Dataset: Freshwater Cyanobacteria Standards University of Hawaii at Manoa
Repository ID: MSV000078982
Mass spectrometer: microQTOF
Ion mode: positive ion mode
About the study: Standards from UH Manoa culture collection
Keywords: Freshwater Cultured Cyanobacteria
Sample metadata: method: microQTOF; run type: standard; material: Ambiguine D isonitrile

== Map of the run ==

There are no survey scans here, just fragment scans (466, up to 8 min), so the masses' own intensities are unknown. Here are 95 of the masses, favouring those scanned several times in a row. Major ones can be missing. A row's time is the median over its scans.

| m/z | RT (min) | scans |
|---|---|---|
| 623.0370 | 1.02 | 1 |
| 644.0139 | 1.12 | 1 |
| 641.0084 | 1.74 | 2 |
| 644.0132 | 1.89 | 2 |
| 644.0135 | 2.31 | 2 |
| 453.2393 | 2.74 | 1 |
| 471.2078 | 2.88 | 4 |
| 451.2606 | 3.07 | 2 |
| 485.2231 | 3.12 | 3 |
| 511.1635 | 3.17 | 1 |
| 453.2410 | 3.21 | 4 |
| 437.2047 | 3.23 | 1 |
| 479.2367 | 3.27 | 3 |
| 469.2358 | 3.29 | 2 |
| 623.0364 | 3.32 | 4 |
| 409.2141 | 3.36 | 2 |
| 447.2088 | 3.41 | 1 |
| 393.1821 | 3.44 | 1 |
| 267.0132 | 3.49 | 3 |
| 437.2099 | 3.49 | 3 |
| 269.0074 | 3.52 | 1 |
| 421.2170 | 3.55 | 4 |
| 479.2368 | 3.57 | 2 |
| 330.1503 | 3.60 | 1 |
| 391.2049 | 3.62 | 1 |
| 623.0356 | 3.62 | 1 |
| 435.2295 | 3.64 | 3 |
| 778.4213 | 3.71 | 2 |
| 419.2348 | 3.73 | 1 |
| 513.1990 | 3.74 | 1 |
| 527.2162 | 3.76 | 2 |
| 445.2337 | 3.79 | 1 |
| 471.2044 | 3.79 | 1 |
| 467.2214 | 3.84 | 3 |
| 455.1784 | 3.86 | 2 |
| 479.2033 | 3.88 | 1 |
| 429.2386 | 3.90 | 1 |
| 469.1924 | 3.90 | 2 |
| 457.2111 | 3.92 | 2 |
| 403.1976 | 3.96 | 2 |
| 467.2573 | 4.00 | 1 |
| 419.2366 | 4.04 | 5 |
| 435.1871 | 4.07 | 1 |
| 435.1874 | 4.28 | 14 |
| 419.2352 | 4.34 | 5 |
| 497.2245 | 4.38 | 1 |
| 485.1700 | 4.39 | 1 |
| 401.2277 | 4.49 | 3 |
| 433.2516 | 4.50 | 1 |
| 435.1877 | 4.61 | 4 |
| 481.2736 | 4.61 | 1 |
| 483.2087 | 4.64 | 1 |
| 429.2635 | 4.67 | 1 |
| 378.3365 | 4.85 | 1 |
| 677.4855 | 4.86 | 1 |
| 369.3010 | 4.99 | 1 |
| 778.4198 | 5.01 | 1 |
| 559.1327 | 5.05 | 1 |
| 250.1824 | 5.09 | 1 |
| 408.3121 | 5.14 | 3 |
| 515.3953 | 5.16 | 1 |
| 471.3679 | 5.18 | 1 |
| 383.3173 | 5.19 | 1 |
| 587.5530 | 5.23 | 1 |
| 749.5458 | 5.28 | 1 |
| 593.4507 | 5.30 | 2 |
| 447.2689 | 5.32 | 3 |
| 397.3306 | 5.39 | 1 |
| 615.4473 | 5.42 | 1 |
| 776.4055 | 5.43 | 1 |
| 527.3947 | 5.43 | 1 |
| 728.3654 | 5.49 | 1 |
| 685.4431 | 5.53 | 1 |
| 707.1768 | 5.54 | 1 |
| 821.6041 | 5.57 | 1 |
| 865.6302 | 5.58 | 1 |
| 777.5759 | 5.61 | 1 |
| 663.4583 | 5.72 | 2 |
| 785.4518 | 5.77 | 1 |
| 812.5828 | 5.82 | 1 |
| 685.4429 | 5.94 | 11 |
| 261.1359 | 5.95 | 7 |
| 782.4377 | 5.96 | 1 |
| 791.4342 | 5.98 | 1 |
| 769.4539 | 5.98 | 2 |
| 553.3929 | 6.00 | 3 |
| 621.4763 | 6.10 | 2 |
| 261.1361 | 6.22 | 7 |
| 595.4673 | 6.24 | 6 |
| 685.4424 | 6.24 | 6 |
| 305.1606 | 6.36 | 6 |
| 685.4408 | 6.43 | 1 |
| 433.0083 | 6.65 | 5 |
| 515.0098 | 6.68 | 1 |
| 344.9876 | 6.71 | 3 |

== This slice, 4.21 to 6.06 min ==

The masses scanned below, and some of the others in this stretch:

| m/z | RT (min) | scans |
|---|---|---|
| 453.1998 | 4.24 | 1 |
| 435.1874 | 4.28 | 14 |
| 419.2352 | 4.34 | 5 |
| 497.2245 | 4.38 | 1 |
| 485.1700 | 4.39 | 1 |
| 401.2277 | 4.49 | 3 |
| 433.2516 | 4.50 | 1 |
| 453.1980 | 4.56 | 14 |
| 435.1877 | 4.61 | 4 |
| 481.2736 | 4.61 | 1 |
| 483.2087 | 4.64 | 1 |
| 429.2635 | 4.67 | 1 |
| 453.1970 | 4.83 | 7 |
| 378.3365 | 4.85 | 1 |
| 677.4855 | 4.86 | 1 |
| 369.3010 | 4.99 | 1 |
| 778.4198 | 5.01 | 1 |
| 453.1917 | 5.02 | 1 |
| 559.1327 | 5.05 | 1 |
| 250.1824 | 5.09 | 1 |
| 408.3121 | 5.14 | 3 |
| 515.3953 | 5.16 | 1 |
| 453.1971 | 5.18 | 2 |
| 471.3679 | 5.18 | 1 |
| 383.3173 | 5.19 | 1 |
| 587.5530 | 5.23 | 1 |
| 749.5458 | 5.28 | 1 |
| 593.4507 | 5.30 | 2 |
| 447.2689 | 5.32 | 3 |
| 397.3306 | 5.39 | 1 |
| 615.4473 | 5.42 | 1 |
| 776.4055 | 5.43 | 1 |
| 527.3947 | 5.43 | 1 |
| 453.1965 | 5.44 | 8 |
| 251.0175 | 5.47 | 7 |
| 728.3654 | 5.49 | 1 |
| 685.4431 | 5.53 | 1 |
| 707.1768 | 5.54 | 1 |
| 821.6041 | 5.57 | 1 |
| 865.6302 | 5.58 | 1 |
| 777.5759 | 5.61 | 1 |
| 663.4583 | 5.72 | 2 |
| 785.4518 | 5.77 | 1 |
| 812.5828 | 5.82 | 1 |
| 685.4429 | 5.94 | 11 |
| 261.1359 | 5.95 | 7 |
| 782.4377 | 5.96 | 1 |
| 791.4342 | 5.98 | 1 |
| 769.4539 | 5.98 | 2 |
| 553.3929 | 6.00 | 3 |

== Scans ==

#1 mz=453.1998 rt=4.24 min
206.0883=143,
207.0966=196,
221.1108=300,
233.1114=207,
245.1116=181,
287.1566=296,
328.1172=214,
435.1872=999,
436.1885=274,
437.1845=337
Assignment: Ion formula probably C26H30ClN2O3+.

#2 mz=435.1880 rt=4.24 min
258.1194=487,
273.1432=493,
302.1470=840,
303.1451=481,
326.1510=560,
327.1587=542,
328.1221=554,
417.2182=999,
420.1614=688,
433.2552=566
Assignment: Precursor loses C5H8O4 to 303.1451. No confident formula. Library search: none.

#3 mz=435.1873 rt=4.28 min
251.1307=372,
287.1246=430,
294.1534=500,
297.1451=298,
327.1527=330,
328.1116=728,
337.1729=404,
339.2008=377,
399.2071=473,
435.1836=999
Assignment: Precursor loses HCl to 399.2071. No confident formula. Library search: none.

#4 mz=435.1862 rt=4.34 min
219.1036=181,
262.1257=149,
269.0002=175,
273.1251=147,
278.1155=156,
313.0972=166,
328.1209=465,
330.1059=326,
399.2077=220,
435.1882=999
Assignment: Precursor loses HCl to 399.2077. No confident formula. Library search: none.

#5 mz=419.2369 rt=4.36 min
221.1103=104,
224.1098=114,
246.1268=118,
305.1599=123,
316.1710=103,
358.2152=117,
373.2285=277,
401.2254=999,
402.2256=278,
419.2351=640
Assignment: Precursor loses H2O to 401.2254, CH2O2 to 373.2285. No confident formula. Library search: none.

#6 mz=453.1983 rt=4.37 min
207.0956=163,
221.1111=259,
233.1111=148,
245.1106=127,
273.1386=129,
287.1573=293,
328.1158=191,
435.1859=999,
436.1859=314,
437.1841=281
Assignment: Ion formula probably C26H30ClN2O3+.
Structure candidates for C26H29ClN2O3 [M+H]+, most likely first:
  Ambiguine D isonitrile, [C-]#[N+]C12C3OC3C(C)(C)C3=Nc4cccc5c4C3(O)C1(O)C(CC(Cl)C2(C)C=C)C5(C)C: 46%
  other: 54%
Assigned peaks:
  233.1111 C15H18Cl+
  245.1106 C16H18Cl+
  287.1573 C19H24Cl+ (C7H6N2O3 lost)
  435.1859 C26H28ClN2O2+ (H2O lost)

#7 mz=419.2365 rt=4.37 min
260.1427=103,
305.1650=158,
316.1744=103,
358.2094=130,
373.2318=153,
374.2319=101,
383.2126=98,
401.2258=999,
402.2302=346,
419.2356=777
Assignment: Precursor loses H2O to 401.2258, CH2O2 to 373.2318. No confident formula. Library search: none.

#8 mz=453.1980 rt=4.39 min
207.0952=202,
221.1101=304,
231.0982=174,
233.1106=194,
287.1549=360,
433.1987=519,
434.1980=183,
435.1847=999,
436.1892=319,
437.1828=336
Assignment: Ion formula probably C26H30ClN2O3+.
Structure candidates for C26H29ClN2O3 [M+H]+, most likely first:
  Ambiguine D isonitrile, [C-]#[N+]C12C3OC3C(C)(C)C3=Nc4cccc5c4C3(O)C1(O)C(CC(Cl)C2(C)C=C)C5(C)C: 45%
  other: 55%
Assigned peaks:
  207.0952 C13H16Cl+
  221.1101 C14H18Cl+
  233.1106 C15H18Cl+
  435.1847 C26H28ClN2O2+ (H2O lost)

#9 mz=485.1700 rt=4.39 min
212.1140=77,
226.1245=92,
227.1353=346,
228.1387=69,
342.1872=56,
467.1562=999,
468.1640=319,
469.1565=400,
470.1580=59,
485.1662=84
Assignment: Likely COc1cc(-c2ccc(Nc3ccccc3C(=O)O)c(OC)c2)ccc1Nc1ccccc1C(=O)O (C28H24N2O6, [M+H]+).

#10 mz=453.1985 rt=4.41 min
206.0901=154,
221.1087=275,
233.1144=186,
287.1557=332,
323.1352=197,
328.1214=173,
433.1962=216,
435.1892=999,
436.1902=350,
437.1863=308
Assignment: Ion formula probably C26H30ClN2O3+.

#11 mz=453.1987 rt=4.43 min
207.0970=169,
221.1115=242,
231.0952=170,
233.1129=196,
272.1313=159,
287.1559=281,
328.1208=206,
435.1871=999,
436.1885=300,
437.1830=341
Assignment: Ion formula probably C26H30ClN2O3+.

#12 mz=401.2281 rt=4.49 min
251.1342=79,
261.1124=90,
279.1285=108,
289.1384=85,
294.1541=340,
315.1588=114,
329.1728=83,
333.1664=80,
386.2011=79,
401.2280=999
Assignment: Precursor loses C5H8 to 333.1664. No confident formula. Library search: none.

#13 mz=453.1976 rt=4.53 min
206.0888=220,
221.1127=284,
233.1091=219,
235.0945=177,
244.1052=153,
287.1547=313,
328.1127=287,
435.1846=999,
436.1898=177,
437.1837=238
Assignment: Ion formula probably C26H30ClN2O3+.
Structure candidates for C26H29ClN2O3 [M+H]+, most likely first:
  Ambiguine D isonitrile, [C-]#[N+]C12C3OC3C(C)(C)C3=Nc4cccc5c4C3(O)C1(O)C(CC(Cl)C2(C)C=C)C5(C)C: 44%
  other: 56%
Assigned peaks:
  435.1846 C26H28ClN2O2+ (H2O lost)

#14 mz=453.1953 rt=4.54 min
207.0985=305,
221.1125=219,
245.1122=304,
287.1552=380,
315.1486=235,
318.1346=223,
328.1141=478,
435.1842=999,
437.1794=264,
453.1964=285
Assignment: Ion formula probably C26H30ClN2O3+.
Structure candidates for C26H29ClN2O3 [M+H]+, most likely first:
  Ambiguine D isonitrile, [C-]#[N+]C12C3OC3C(C)(C)C3=Nc4cccc5c4C3(O)C1(O)C(CC(Cl)C2(C)C=C)C5(C)C: 45%
  other: 55%
Assigned peaks:
  435.1842 C26H28ClN2O2+ (H2O lost)
  453.1964 C26H30ClN2O3+ (precursor)

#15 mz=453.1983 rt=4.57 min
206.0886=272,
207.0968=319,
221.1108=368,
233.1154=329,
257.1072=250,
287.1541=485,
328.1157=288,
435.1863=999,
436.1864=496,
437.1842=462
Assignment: Ion formula probably C26H30ClN2O3+.
Structure candidates for C26H29ClN2O3 [M+H]+, most likely first:
  Ambiguine D isonitrile, [C-]#[N+]C12C3OC3C(C)(C)C3=Nc4cccc5c4C3(O)C1(O)C(CC(Cl)C2(C)C=C)C5(C)C: 45%
  other: 55%
Assigned peaks:
  221.1108 C14H18Cl+
  233.1154 C14H17O3+
  435.1863 C26H28ClN2O2+ (H2O lost)

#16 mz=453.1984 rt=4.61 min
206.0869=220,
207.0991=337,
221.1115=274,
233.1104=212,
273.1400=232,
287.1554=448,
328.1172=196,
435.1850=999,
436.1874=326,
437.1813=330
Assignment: Ion formula probably C26H30ClN2O3+.
Structure candidates for C26H29ClN2O3 [M+H]+, most likely first:
  Ambiguine D isonitrile, [C-]#[N+]C12C3OC3C(C)(C)C3=Nc4cccc5c4C3(O)C1(O)C(CC(Cl)C2(C)C=C)C5(C)C: 46%
  other: 54%
Assigned peaks:
  233.1104 C15H18Cl+
  435.1850 C26H28ClN2O2+ (H2O lost)

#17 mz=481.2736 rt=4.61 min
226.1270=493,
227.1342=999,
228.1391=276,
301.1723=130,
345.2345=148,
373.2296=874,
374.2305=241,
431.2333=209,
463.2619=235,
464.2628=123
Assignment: Precursor loses H2O to 463.2619. Formula candidates: C25H41N2O5S+ 0.38. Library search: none.

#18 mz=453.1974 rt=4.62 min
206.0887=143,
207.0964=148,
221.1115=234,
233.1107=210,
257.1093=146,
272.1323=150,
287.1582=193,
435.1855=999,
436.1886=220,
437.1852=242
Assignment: Ion formula probably C26H30ClN2O3+.
Structure candidates for C26H29ClN2O3 [M+H]+, most likely first:
  Ambiguine D isonitrile, [C-]#[N+]C12C3OC3C(C)(C)C3=Nc4cccc5c4C3(O)C1(O)C(CC(Cl)C2(C)C=C)C5(C)C: 45%
  other: 55%
Assigned peaks:
  233.1107 C15H18Cl+
  287.1582 C19H24Cl+ (C7H6N2O3 lost)
  435.1855 C26H28ClN2O2+ (H2O lost)

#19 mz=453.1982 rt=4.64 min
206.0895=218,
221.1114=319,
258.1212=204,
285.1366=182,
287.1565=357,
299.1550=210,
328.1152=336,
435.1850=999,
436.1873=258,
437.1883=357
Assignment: Ion formula probably C26H30ClN2O3+.
Structure candidates for C26H29ClN2O3 [M+H]+, most likely first:
  Ambiguine D isonitrile, [C-]#[N+]C12C3OC3C(C)(C)C3=Nc4cccc5c4C3(O)C1(O)C(CC(Cl)C2(C)C=C)C5(C)C: 46%
  other: 54%
Assigned peaks:
  435.1850 C26H28ClN2O2+ (H2O lost)

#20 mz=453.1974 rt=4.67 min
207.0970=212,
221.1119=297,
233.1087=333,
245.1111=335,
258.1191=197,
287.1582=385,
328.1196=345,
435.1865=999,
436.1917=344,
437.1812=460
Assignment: Ion formula probably C26H30ClN2O3+.
Structure candidates for C26H29ClN2O3 [M+H]+, most likely first:
  Ambiguine D isonitrile, [C-]#[N+]C12C3OC3C(C)(C)C3=Nc4cccc5c4C3(O)C1(O)C(CC(Cl)C2(C)C=C)C5(C)C: 46%
  other: 54%
Assigned peaks:
  245.1111 C16H18Cl+
  287.1582 C19H24Cl+ (C7H6N2O3 lost)
  435.1865 C26H28ClN2O2+ (H2O lost)

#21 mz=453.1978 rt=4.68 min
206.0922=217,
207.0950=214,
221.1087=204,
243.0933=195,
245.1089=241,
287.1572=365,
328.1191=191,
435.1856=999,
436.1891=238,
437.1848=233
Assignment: Ion formula probably C26H30ClN2O3+.
Structure candidates for C26H29ClN2O3 [M+H]+, most likely first:
  Ambiguine D isonitrile, [C-]#[N+]C12C3OC3C(C)(C)C3=Nc4cccc5c4C3(O)C1(O)C(CC(Cl)C2(C)C=C)C5(C)C: 45%
  other: 55%
Assigned peaks:
  207.0950 C13H16Cl+
  287.1572 C19H24Cl+ (C7H6N2O3 lost)
  435.1856 C26H28ClN2O2+ (H2O lost)

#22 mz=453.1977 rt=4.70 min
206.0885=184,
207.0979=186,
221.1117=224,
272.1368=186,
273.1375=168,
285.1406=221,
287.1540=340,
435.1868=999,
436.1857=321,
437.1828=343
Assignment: Tentatively Ambiguine D isonitrile, [C-]#[N+]C12C3OC3C(C)(C)C3=Nc4cccc5c4C3(O)C1(O)C(CC(Cl)C2(C)C=C)C5(C)C or a related isomer (C26H29ClN2O3, [M+H]+). This scan alone may not settle the call.
Structure candidates for C26H29ClN2O3 [M+H]+, most likely first:
  Ambiguine D isonitrile, [C-]#[N+]C12C3OC3C(C)(C)C3=Nc4cccc5c4C3(O)C1(O)C(CC(Cl)C2(C)C=C)C5(C)C: 28%
  other: 72%
Assigned peaks:
  435.1868 C26H28ClN2O2+ (H2O lost)

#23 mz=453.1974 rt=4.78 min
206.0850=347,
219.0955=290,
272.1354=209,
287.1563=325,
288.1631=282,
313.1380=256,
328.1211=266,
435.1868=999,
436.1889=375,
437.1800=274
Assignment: Likely Ambiguine D isonitrile, [C-]#[N+]C12C3OC3C(C)(C)C3=Nc4cccc5c4C3(O)C1(O)C(CC(Cl)C2(C)C=C)C5(C)C or a close isomer (C26H29ClN2O3, [M+H]+). Class: Tetralins.
Structure candidates for C26H29ClN2O3 [M+H]+, most likely first:
  Ambiguine D isonitrile, [C-]#[N+]C12C3OC3C(C)(C)C3=Nc4cccc5c4C3(O)C1(O)C(CC(Cl)C2(C)C=C)C5(C)C: 43%
  other: 57%
Assigned peaks:
  313.1380 C20H22ClO+ (C6H8N2O2 lost)
  435.1868 C26H28ClN2O2+ (H2O lost)

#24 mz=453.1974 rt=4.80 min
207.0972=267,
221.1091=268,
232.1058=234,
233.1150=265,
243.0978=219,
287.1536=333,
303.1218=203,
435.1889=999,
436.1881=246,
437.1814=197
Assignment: Ion formula probably C26H30ClN2O3+.

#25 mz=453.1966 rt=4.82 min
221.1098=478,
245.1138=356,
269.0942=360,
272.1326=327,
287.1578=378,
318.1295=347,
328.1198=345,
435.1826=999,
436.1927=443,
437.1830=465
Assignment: Likely Ambiguine D isonitrile, [C-]#[N+]C12C3OC3C(C)(C)C3=Nc4cccc5c4C3(O)C1(O)C(CC(Cl)C2(C)C=C)C5(C)C or a close isomer (C26H29ClN2O3, [M+H]+).
Structure candidates for C26H29ClN2O3 [M+H]+, most likely first:
  Ambiguine D isonitrile, [C-]#[N+]C12C3OC3C(C)(C)C3=Nc4cccc5c4C3(O)C1(O)C(CC(Cl)C2(C)C=C)C5(C)C: 45%
  other: 55%
Assigned peaks:
  221.1098 C14H18Cl+
  287.1578 C19H24Cl+ (C7H6N2O3 lost)
  435.1826 C26H28ClN2O2+ (H2O lost)

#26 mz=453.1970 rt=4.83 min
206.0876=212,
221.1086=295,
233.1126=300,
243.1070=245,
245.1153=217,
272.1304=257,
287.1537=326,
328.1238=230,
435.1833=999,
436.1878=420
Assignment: Ion formula probably C26H30ClN2O3+.
Structure candidates for C26H29ClN2O3 [M+H]+, most likely first:
  Ambiguine D isonitrile, [C-]#[N+]C12C3OC3C(C)(C)C3=Nc4cccc5c4C3(O)C1(O)C(CC(Cl)C2(C)C=C)C5(C)C: 44%
  other: 56%
Assigned peaks:
  245.1153 C15H17O3+
  435.1833 C26H28ClN2O2+ (H2O lost)

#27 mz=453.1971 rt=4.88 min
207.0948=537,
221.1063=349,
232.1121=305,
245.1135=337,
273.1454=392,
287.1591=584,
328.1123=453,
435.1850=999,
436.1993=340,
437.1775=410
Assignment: Likely Ambiguine D isonitrile, [C-]#[N+]C12C3OC3C(C)(C)C3=Nc4cccc5c4C3(O)C1(O)C(CC(Cl)C2(C)C=C)C5(C)C or a close isomer (C26H29ClN2O3, [M+H]+).
Structure candidates for C26H29ClN2O3 [M+H]+, most likely first:
  Ambiguine D isonitrile, [C-]#[N+]C12C3OC3C(C)(C)C3=Nc4cccc5c4C3(O)C1(O)C(CC(Cl)C2(C)C=C)C5(C)C: 43%
  other: 57%
Assigned peaks:
  207.0948 C13H16Cl+
  232.1121 C17H14N+
  328.1123 C19H19ClNO2+ (C7H11NO lost)
  435.1850 C26H28ClN2O2+ (H2O lost)

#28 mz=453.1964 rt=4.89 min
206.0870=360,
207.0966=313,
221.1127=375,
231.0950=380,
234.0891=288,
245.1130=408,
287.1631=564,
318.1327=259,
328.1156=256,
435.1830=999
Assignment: Likely Ambiguine D isonitrile, [C-]#[N+]C12C3OC3C(C)(C)C3=Nc4cccc5c4C3(O)C1(O)C(CC(Cl)C2(C)C=C)C5(C)C or a close isomer (C26H29ClN2O3, [M+H]+). Class: Tetralins.
Structure candidates for C26H29ClN2O3 [M+H]+, most likely first:
  Ambiguine D isonitrile, [C-]#[N+]C12C3OC3C(C)(C)C3=Nc4cccc5c4C3(O)C1(O)C(CC(Cl)C2(C)C=C)C5(C)C: 43%
  other: 57%
Assigned peaks:
  231.0950 C15H16Cl+
  234.0891 C10H17ClNO3+
  287.1631 C18H23O3+ (C8H7ClN2 lost)
  435.1830 C26H28ClN2O2+ (H2O lost)

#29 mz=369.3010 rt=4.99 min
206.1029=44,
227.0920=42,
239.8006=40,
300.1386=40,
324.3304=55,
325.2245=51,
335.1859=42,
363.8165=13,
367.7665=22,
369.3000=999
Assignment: Ion formula probably C22H41O4+.

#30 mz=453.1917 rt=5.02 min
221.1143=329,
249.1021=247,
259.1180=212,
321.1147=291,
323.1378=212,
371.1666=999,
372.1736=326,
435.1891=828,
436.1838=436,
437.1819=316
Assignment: Tentatively Ambiguine D isonitrile, [C-]#[N+]C12C3OC3C(C)(C)C3=Nc4cccc5c4C3(O)C1(O)C(CC(Cl)C2(C)C=C)C5(C)C or a related isomer (C26H29ClN2O3, [M+H]+). This scan alone may not settle the call.
Structure candidates for C26H29ClN2O3 [M+H]+, most likely first:
  Ambiguine D isonitrile, [C-]#[N+]C12C3OC3C(C)(C)C3=Nc4cccc5c4C3(O)C1(O)C(CC(Cl)C2(C)C=C)C5(C)C: 33%
  other: 67%
Assigned peaks:
  321.1147 C20H18ClN2+ (C6H12O3 lost)
  323.1378 C19H19N2O3+ (C7H11Cl lost)
  372.1736 C22H27ClNO2+ (C4H3NO lost)

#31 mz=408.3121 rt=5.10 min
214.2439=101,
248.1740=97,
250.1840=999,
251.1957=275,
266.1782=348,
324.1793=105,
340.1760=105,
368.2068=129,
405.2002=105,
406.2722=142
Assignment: Ion formula probably C24H42NO4+. This scan alone may not settle the call. Some main peaks are unassigned, so the spectrum may be mixed.

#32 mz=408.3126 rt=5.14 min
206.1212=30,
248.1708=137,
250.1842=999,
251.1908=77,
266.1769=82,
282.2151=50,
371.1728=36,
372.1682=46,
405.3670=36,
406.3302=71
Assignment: Ion formula probably C24H42NO4+. This scan alone may not settle the call. Some main peaks are unassigned, so the spectrum may be mixed.

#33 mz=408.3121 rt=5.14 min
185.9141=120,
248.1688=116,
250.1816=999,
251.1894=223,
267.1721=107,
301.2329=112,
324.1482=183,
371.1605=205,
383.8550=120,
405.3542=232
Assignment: Ion formula probably C24H42NO4+.
Assigned peaks:
  250.1816 C15H24NO2+ (C9H18O2 lost)

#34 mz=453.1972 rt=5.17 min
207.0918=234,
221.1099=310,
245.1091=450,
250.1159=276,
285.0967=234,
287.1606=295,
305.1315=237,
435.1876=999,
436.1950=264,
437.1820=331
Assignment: Ion formula probably C26H30ClN2O3+.
Assigned peaks:
  221.1099 C14H18Cl+

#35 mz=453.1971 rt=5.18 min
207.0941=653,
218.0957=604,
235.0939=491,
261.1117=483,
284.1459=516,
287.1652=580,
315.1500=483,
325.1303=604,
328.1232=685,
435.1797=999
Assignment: Ion formula probably C26H30ClN2O3+. This scan alone may not settle the call.
Assigned peaks:
  207.0941 C13H16Cl+
  287.1652 C18H23O3+ (C8H7ClN2 lost)
  325.1303 C16H22ClN2O3+ (C10H8 lost)

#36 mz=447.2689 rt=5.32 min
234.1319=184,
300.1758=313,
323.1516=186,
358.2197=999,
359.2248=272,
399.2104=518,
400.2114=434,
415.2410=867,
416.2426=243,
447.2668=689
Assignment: Precursor loses CH4O to 415.2410. No confident formula. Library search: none.

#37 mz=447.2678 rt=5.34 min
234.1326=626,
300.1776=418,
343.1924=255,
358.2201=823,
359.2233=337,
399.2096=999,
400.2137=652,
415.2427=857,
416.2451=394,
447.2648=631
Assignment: Precursor loses CH4O to 415.2427. No confident formula. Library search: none.

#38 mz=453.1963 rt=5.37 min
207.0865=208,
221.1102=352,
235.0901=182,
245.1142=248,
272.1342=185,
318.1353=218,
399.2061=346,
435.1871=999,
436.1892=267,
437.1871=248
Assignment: Ion formula probably C26H30ClN2O3+.
Assigned peaks:
  221.1102 C14H18Cl+
  235.0901 C14H16ClO+
  399.2061 C26H27N2O2+

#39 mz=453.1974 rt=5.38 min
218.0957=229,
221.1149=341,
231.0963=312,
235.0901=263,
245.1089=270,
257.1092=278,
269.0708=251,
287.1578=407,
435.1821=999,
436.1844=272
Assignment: Ion formula probably C26H30ClN2O3+.
Structure candidates for C26H29ClN2O3 [M+H]+, most likely first:
  Ambiguine D isonitrile, [C-]#[N+]C12C3OC3C(C)(C)C3=Nc4cccc5c4C3(O)C1(O)C(CC(Cl)C2(C)C=C)C5(C)C: 43%
  other: 57%
Assigned peaks:
  235.0901 C14H16ClO+
  287.1578 C19H24Cl+ (C7H6N2O3 lost)
  435.1821 C26H28ClN2O2+ (H2O lost)

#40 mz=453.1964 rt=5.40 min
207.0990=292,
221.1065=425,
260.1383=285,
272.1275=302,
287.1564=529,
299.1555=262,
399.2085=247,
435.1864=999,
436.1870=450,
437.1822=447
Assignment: Likely Ambiguine D isonitrile, [C-]#[N+]C12C3OC3C(C)(C)C3=Nc4cccc5c4C3(O)C1(O)C(CC(Cl)C2(C)C=C)C5(C)C or a close isomer (C26H29ClN2O3, [M+H]+).
Structure candidates for C26H29ClN2O3 [M+H]+, most likely first:
  Ambiguine D isonitrile, [C-]#[N+]C12C3OC3C(C)(C)C3=Nc4cccc5c4C3(O)C1(O)C(CC(Cl)C2(C)C=C)C5(C)C: 47%
  other: 53%
Assigned peaks:
  272.1275 C16H18NO3+ (C10H12ClN lost)
  399.2085 C26H27N2O2+
  435.1864 C26H28ClN2O2+ (H2O lost)

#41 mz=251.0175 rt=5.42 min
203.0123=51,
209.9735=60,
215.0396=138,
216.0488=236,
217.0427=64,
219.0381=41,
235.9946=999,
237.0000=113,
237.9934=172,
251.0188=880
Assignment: Precursor loses HCl to 215.0396. Formula candidates: C9H13Cl2N2S+ 0.20. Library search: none.

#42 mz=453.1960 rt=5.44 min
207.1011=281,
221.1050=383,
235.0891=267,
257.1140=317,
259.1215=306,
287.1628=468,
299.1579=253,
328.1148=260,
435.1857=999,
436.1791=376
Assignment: Likely Ambiguine D isonitrile, [C-]#[N+]C12C3OC3C(C)(C)C3=Nc4cccc5c4C3(O)C1(O)C(CC(Cl)C2(C)C=C)C5(C)C (C26H29ClN2O3, [M+H]+).
Structure candidates for C26H29ClN2O3 [M+H]+, most likely first:
  Ambiguine D isonitrile, [C-]#[N+]C12C3OC3C(C)(C)C3=Nc4cccc5c4C3(O)C1(O)C(CC(Cl)C2(C)C=C)C5(C)C: 82%
  other: 18%
Assigned peaks:
  207.1011 C12H15O3+
  221.1050 C9H18ClN2O2+
  235.0891 C14H16ClO+
  287.1628 C18H23O3+ (C8H7ClN2 lost)
  299.1579 C20H24Cl+ (C6H6N2O3 lost)
  435.1857 C26H28ClN2O2+ (H2O lost)

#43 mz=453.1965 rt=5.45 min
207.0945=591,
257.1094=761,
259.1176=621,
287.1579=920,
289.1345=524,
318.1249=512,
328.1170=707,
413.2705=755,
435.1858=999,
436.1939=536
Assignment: Likely Ambiguine D isonitrile, [C-]#[N+]C12C3OC3C(C)(C)C3=Nc4cccc5c4C3(O)C1(O)C(CC(Cl)C2(C)C=C)C5(C)C or a close isomer (C26H29ClN2O3, [M+H]+).
Structure candidates for C26H29ClN2O3 [M+H]+, most likely first:
  Ambiguine D isonitrile, [C-]#[N+]C12C3OC3C(C)(C)C3=Nc4cccc5c4C3(O)C1(O)C(CC(Cl)C2(C)C=C)C5(C)C: 43%
  other: 57%
Assigned peaks:
  207.0945 C13H16Cl+
  287.1579 C19H24Cl+ (C7H6N2O3 lost)
  318.1249 C18H21ClNO2+ (C8H9NO lost)
  435.1858 C26H28ClN2O2+ (H2O lost)

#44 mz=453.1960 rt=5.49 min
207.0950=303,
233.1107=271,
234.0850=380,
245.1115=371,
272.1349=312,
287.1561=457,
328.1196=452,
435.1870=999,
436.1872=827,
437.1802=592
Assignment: Likely Ambiguine D isonitrile, [C-]#[N+]C12C3OC3C(C)(C)C3=Nc4cccc5c4C3(O)C1(O)C(CC(Cl)C2(C)C=C)C5(C)C or a close isomer (C26H29ClN2O3, [M+H]+).
Structure candidates for C26H29ClN2O3 [M+H]+, most likely first:
  Ambiguine D isonitrile, [C-]#[N+]C12C3OC3C(C)(C)C3=Nc4cccc5c4C3(O)C1(O)C(CC(Cl)C2(C)C=C)C5(C)C: 42%
  other: 58%
Assigned peaks:
  207.0950 C13H16Cl+
  233.1107 C15H18Cl+
  435.1870 C26H28ClN2O2+ (H2O lost)

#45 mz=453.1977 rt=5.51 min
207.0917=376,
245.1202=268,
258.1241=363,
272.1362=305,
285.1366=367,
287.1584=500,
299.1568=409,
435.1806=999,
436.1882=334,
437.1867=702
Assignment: Likely Ambiguine D isonitrile, [C-]#[N+]C12C3OC3C(C)(C)C3=Nc4cccc5c4C3(O)C1(O)C(CC(Cl)C2(C)C=C)C5(C)C or a close isomer (C26H29ClN2O3, [M+H]+).
Structure candidates for C26H29ClN2O3 [M+H]+, most likely first:
  Ambiguine D isonitrile, [C-]#[N+]C12C3OC3C(C)(C)C3=Nc4cccc5c4C3(O)C1(O)C(CC(Cl)C2(C)C=C)C5(C)C: 43%
  other: 57%
Assigned peaks:
  207.0917 C14H11N2+
  258.1241 C13H21ClNO2+ (C13H9NO lost)
  287.1584 C19H24Cl+ (C7H6N2O3 lost)
  299.1568 C20H24Cl+ (C6H6N2O3 lost)
  435.1806 C26H28ClN2O2+ (H2O lost)

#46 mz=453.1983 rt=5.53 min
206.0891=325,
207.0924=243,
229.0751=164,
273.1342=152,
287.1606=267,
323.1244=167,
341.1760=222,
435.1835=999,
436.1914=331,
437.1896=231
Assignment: Tentatively Ambiguine D isonitrile, [C-]#[N+]C12C3OC3C(C)(C)C3=Nc4cccc5c4C3(O)C1(O)C(CC(Cl)C2(C)C=C)C5(C)C or a related isomer (C26H29ClN2O3, [M+H]+). This scan alone may not settle the call.
Structure candidates for C26H29ClN2O3 [M+H]+, most likely first:
  Ambiguine D isonitrile, [C-]#[N+]C12C3OC3C(C)(C)C3=Nc4cccc5c4C3(O)C1(O)C(CC(Cl)C2(C)C=C)C5(C)C: 27%
  other: 73%
Assigned peaks:
  273.1342 C13H22ClN2O2+ (C13H8O lost)
  341.1760 C21H26ClN2+ (C5H4O3 lost)
  435.1835 C26H28ClN2O2+ (H2O lost)

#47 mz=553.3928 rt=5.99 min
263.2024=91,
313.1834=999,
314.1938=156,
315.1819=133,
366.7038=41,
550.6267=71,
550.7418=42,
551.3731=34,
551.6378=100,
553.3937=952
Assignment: Ion formula probably C30H58NaO5S+.
Structure candidates for C30H58O5S [M+Na]+, most likely first:
  Didodecyl 3,3'-sulphinylbispropionate, CCCCCCCCCCCCOC(=O)CC[S+]([O-])CCC(=O)OCCCCCCCCCCCC: 34%
  other: 66%

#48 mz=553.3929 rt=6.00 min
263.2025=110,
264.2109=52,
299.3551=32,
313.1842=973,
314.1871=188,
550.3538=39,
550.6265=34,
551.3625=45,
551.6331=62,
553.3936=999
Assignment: Ion formula probably C30H58NaO5S+.
Structure candidates for C30H58O5S [M+Na]+, most likely first:
  Didodecyl 3,3'-sulphinylbispropionate, CCCCCCCCCCCCOC(=O)CC[S+]([O-])CCC(=O)OCCCCCCCCCCCC: 37%
  other: 63%
Assigned peaks:
  313.1842 C17H29O3S+
  553.3936 C30H58NaO5S+ (precursor)

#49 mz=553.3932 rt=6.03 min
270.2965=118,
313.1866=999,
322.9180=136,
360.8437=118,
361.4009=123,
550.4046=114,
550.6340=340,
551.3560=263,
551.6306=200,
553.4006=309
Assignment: Ion formula probably C30H58NaO5S+. This scan alone may not settle the call. Some main peaks are unassigned, so the spectrum may be mixed.

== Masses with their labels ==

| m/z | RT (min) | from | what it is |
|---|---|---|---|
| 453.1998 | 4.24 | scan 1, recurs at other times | tentatively C26H30ClN2O3+ (perhaps background, or a peak's tail) |
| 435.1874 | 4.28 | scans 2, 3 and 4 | no label |
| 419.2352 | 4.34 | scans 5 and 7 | no label |
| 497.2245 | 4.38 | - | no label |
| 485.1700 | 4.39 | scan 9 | likely COc1cc(-c2ccc(Nc3ccccc3C(=O)O)c(OC)c2)ccc1Nc1ccccc1C(=O)O, C28H24N2O6 [M+H]+ |
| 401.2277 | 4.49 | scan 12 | no label |
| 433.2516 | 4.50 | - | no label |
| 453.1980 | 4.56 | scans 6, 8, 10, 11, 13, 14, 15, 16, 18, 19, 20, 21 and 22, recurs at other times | tentatively Ambiguine D isonitrile or an isomer, C26H29ClN2O3 [M+H]+ (perhaps background, or a peak's tail) |
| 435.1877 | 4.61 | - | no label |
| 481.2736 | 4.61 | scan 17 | no label |
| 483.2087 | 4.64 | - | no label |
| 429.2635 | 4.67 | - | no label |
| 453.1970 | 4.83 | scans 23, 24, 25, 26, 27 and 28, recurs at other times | likely Ambiguine D isonitrile or an isomer, C26H29ClN2O3 [M+H]+ (perhaps background, or a peak's tail) |
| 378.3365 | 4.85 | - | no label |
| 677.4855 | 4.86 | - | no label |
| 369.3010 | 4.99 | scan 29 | tentatively C22H41O4+ |
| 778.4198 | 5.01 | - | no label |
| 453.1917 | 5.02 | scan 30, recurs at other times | tentatively Ambiguine D isonitrile or an isomer, C26H29ClN2O3 [M+H]+ (perhaps background, or a peak's tail) |
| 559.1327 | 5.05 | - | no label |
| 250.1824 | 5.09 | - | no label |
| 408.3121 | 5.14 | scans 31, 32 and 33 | tentatively C24H42NO4+ (the spectrum may be mixed) |
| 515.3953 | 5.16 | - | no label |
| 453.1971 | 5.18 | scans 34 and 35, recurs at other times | tentatively C26H30ClN2O3+ (perhaps background, or a peak's tail) |
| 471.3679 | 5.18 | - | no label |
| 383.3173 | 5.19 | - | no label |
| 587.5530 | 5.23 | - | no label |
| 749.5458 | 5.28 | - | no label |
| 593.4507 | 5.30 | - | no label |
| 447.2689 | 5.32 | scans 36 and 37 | no label |
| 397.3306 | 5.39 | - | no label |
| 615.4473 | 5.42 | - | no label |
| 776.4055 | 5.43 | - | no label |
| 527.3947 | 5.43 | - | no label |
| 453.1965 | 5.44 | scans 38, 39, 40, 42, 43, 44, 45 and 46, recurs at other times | likely Ambiguine D isonitrile or an isomer, C26H29ClN2O3 [M+H]+ (perhaps background, or a peak's tail) |
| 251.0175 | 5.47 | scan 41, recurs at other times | no label (perhaps background, or a peak's tail) |
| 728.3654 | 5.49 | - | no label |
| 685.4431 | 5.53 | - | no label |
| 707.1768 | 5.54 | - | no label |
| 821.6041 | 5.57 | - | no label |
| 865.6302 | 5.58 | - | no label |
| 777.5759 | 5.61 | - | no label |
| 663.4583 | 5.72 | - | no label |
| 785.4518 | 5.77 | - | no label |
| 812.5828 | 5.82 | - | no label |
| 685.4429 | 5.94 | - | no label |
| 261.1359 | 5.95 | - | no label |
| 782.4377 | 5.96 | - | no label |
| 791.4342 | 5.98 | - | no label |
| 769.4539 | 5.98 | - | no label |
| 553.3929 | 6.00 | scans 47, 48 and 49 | tentatively C30H58NaO5S+ |